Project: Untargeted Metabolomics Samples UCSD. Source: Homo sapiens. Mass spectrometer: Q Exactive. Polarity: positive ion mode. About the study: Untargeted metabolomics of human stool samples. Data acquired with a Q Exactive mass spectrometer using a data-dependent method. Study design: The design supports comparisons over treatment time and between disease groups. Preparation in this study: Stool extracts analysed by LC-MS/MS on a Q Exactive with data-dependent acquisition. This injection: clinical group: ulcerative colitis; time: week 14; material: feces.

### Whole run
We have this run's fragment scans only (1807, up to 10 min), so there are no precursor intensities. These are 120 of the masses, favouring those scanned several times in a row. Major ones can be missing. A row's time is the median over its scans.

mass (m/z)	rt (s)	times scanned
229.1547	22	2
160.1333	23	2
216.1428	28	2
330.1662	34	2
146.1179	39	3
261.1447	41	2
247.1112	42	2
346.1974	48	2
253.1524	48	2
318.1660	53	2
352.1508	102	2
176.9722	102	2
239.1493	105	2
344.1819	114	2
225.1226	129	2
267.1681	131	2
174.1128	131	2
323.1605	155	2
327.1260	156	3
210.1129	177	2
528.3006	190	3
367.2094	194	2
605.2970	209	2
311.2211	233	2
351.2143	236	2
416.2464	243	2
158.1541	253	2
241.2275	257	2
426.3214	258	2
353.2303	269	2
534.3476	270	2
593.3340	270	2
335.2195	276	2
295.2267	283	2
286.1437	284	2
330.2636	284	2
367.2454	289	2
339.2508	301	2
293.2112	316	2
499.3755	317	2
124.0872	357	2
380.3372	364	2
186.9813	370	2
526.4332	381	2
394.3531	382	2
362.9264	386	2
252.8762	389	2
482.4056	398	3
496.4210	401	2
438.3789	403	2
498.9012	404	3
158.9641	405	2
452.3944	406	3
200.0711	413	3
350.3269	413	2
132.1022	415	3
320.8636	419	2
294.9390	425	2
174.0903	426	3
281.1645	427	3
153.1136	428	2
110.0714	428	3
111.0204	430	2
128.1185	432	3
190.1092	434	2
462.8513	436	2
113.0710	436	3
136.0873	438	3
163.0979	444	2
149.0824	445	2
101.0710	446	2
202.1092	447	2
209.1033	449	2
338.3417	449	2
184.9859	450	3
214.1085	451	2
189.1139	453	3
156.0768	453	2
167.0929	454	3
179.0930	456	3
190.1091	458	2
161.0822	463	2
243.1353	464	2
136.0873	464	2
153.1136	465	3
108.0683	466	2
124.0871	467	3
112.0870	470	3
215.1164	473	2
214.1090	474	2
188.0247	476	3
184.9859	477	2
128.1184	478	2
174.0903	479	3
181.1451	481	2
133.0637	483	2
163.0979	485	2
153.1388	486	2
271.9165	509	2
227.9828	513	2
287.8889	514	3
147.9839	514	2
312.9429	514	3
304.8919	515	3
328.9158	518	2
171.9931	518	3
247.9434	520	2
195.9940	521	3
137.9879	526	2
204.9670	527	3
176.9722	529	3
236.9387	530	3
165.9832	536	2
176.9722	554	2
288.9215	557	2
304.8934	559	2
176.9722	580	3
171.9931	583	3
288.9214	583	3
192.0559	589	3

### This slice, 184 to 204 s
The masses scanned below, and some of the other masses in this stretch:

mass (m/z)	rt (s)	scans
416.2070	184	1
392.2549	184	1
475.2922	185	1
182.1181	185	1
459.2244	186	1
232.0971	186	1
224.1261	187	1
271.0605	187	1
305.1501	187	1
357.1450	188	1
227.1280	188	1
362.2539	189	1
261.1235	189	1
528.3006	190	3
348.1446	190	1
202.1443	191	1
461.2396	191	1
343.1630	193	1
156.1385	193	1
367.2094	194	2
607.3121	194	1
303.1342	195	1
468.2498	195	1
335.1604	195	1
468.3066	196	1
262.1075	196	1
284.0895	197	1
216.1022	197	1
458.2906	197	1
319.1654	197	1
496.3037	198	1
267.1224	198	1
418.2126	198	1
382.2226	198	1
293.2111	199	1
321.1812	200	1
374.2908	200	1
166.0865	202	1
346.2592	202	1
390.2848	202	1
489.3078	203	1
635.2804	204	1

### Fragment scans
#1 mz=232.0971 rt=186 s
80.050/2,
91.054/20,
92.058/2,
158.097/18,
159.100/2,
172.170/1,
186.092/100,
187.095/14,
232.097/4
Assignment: C13H14NO3+; most likely C13H13NO3 as [M+H]+. No structure assigned.

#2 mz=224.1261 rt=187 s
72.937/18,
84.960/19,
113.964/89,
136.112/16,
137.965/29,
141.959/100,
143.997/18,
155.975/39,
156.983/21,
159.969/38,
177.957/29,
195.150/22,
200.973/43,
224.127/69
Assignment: Composition C10H19NNaO3+; not identified further. This ion alone may not settle the call. Much of the strong signal is not assigned to this ion.

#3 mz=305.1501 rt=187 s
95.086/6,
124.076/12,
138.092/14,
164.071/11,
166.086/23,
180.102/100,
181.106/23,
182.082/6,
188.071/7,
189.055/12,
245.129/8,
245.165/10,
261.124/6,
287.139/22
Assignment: C16H21N2O4+; most likely C16H20N2O4 as [M+H]+. No structure assigned.

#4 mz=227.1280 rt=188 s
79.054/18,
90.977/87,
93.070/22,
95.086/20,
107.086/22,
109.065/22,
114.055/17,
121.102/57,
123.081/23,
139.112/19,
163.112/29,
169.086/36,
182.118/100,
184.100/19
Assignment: Neutral losses: CH2O2 + H2O to 163.112, C5H8O4 to 95.086. C12H19O4+; most likely C12H18O4 as [M+H]+. No structure assigned.

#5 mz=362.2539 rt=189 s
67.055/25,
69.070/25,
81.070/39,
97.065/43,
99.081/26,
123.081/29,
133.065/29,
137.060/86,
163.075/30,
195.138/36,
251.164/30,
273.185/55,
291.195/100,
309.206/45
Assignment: C18H36NO6+; most likely C18H32O6 as [M+NH4]+. No structure assigned.

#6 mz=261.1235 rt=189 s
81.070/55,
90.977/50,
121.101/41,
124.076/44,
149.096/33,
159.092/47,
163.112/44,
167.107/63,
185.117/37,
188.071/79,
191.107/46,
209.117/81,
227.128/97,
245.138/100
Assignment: C14H17N2O3+; most likely C14H16N2O3 as [M+H]+. No structure assigned. A better scan would help confirm this.

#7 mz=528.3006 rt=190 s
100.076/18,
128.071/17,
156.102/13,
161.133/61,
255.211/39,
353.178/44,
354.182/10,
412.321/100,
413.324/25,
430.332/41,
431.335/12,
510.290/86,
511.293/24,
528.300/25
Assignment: Neutral losses: H2O to 510.290. Small ions: 161.133 C12H17+, 156.102 C8H14NO2+, 128.071 C6H10NO2+, 100.076 C5H10NO+.

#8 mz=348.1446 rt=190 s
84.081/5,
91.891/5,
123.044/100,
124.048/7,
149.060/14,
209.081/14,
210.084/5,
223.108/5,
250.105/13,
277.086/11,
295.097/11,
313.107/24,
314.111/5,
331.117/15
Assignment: C18H22NO6+; most likely C18H18O6 as [M+NH4]+. No structure assigned. Class: Furanoid lignans.
Chance of each structure for C18H18O6 [M+NH4]+: 3,4-bis[(3,4-dihydroxyphenyl)methyl]oxolan-2-one, O=C1OCC(Cc2ccc(O)c(O)c2)C1Cc1ccc(O)c(O)c1, p=48%; 4,4-bis[(3,4-dihydroxyphenyl)methyl]oxolan-2-one, O=C1CC(Cc2ccc(O)c(O)c2)(Cc2ccc(O)c(O)c2)CO1, p=5%; none of these, p=47%

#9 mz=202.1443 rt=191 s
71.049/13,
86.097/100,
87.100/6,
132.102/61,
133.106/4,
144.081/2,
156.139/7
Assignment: C10H20NO3+; most likely C10H19NO3 as [M+H]+. No structure assigned. Class: Carboxylic acids and derivatives.

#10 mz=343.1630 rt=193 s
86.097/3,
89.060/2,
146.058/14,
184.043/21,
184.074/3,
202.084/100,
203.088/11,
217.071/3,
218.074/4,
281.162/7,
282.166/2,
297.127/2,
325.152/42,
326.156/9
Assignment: Neutral losses: H2O to 325.152. C17H24N2NaO4+; most likely C17H24N2O4 as [M+Na]+. No structure assigned. A better scan would help confirm this.

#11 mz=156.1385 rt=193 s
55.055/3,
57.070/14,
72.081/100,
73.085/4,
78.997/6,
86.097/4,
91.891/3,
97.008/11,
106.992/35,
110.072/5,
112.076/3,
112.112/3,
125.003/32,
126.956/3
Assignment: C9H18NO+; most likely C9H17NO as [M+H]+. No structure assigned.

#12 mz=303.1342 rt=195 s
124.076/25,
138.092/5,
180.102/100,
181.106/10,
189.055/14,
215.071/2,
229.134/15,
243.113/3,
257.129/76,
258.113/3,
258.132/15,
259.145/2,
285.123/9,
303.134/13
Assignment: Composition C16H19N2O4+; not identified further.

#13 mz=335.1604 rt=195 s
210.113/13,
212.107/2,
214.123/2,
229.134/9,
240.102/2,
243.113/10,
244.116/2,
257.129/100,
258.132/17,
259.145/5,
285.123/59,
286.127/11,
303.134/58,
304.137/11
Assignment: C17H23N2O5+; most likely C17H22N2O5 as [M+H]+. No structure assigned.

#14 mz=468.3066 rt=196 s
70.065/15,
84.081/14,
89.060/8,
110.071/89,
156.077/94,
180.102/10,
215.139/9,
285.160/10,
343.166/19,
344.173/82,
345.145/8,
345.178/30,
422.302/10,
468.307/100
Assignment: Neutral losses: CH2O2 to 422.302. C24H42N3O6+; most likely C24H41N3O6 as [M+H]+. No structure assigned. A better scan would help confirm this.

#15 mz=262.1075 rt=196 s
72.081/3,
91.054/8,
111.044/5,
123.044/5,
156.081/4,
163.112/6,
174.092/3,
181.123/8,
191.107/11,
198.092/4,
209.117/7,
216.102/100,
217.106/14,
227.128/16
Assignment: C14H16NO4+; most likely C14H15NO4 as [M+H]+. No structure assigned.

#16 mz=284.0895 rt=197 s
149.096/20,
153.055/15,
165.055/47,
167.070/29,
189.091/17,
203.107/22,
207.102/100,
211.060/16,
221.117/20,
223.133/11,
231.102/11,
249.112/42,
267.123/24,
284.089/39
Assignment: Elutes with scan 15, and the two masses fit one molecule, C14H15NO4, as [M+H]+ there and [M+Na]+ here. The ion is then C14H15NNaO4+.

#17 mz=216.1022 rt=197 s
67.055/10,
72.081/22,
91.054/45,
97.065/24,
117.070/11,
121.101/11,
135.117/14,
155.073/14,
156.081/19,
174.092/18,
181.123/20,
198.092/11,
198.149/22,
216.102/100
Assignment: Neutral losses: H2O to 198.092, C2H2O to 174.092, C2H4O2 to 156.081. Best ion formula, uncertain: C13H14NO2+. The call may need more than this one scan.

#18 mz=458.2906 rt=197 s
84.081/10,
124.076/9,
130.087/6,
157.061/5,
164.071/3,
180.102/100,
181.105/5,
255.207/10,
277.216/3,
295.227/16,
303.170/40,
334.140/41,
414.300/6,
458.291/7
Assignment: Best ion formula, uncertain: C27H40NO5+. A better scan would help confirm this.

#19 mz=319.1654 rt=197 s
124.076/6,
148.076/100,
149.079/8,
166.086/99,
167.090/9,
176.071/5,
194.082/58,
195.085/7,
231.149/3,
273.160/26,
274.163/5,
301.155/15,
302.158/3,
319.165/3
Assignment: C17H23N2O4+; most likely C17H22N2O4 as [M+H]+. No structure assigned.

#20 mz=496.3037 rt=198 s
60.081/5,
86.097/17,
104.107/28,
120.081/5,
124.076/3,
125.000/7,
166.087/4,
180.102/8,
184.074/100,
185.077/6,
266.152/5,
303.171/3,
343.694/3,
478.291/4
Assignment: [M+H]+ of PC 15:0, C23H46NO8P.

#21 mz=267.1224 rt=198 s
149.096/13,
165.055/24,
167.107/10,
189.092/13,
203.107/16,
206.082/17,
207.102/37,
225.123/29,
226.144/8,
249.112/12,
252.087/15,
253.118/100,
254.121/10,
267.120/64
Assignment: Reads as calcium adduct ion (CaC8H23N2O5+).

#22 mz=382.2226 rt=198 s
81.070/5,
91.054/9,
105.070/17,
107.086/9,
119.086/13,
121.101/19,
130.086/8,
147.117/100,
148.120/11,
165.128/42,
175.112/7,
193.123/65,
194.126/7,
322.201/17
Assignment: Neutral losses: C2H4O2 to 322.201. C20H32NO6+; most likely C20H31NO6 as [M+H]+. No structure assigned.

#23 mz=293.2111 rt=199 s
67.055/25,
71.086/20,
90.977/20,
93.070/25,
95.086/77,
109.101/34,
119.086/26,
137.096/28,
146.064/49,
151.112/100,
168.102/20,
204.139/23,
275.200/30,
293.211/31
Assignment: Neutral losses: H2O to 275.200. C18H29O3+; most likely C18H28O3 as [M+H]+. No structure assigned.

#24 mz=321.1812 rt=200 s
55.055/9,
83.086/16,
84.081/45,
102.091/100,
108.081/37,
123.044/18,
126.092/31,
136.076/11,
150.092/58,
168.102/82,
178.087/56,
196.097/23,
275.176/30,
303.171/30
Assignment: Composition C17H25N2O4+; not identified further.

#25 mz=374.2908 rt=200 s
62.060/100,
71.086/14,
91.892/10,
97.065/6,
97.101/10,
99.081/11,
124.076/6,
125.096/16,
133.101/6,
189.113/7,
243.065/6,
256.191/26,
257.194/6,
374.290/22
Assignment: C20H40NO5+; most likely C20H39NO5 as [M+H]+. No structure assigned.

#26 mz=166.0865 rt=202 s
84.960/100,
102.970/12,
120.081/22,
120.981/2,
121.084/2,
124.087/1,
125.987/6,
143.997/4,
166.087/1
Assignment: Neutral losses: CH2O2 to 120.081. Composition C9H12NO2+; not identified further. Much of the strong signal is not assigned to this ion.

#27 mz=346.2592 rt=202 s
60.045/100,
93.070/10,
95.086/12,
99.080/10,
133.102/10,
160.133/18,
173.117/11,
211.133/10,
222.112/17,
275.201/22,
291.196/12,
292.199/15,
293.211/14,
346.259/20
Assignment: Best ion formula, uncertain: C18H36NO5+.

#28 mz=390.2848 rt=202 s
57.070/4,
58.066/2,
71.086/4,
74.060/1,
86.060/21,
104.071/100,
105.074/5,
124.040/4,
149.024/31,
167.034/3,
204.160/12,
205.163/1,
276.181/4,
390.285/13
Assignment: Small ions: 104.071 C4H10NO2+, 86.060 C4H8NO+.

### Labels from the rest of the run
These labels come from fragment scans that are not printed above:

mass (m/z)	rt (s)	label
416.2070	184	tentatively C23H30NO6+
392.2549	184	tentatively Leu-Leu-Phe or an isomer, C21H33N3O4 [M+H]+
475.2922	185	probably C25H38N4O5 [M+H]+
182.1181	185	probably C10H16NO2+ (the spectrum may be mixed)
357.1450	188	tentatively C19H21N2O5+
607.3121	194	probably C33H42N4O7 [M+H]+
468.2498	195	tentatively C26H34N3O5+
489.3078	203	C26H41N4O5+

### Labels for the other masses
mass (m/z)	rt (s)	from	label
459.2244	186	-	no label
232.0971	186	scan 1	probably C13H13NO3 [M+H]+
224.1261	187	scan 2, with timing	probably [M+Na]+ of the molecule that gives 202.1443 (C10H19NO3)
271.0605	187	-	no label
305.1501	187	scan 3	probably C16H20N2O4 [M+H]+
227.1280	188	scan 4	probably C12H18O4 [M+H]+
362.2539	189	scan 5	probably C18H32O6 [M+NH4]+
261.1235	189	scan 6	probably C14H16N2O3 [M+H]+
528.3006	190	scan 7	no label
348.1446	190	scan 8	probably C18H18O6 [M+NH4]+
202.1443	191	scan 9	probably C10H19NO3 [M+H]+
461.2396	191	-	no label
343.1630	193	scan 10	probably C17H24N2O4 [M+Na]+
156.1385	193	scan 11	probably C9H17NO [M+H]+
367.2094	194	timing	probably [M+Na]+ of the molecule that gives 362.2539 (C18H32O6)
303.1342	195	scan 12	C16H19N2O4+
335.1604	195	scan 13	probably C17H22N2O5 [M+H]+
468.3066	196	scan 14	probably C24H41N3O6 [M+H]+
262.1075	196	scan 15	probably C14H15NO4 [M+H]+
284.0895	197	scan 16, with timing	probably [M+Na]+ of the molecule that gives 262.1075 (C14H15NO4)
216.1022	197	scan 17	tentatively C13H14NO2+
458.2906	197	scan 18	tentatively C27H40NO5+
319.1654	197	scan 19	probably C17H22N2O4 [M+H]+
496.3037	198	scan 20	PC 15:0, C23H46NO8P [M+H]+
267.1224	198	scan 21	probably a calcium adduct ion
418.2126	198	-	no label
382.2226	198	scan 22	probably C20H31NO6 [M+H]+
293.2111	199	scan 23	probably C18H28O3 [M+H]+
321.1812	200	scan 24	C17H25N2O4+
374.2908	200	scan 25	probably C20H39NO5 [M+H]+
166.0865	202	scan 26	probably C9H12NO2+ (the spectrum may be mixed)
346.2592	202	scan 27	tentatively C18H36NO5+
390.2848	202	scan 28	no label
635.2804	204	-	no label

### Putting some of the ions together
- At 189 s, 2 masses probably come from one molecule, C18H32O6: 362.2539 [M+NH4]+ and 367.2094 [M+Na]+.
- At 191 s, 2 masses probably come from one molecule, C10H19NO3: 202.1443 [M+H]+ and 224.1261 [M+Na]+.
- At 196 s, 2 masses probably come from one molecule, C14H15NO4: 262.1075 [M+H]+ and 284.0895 [M+Na]+.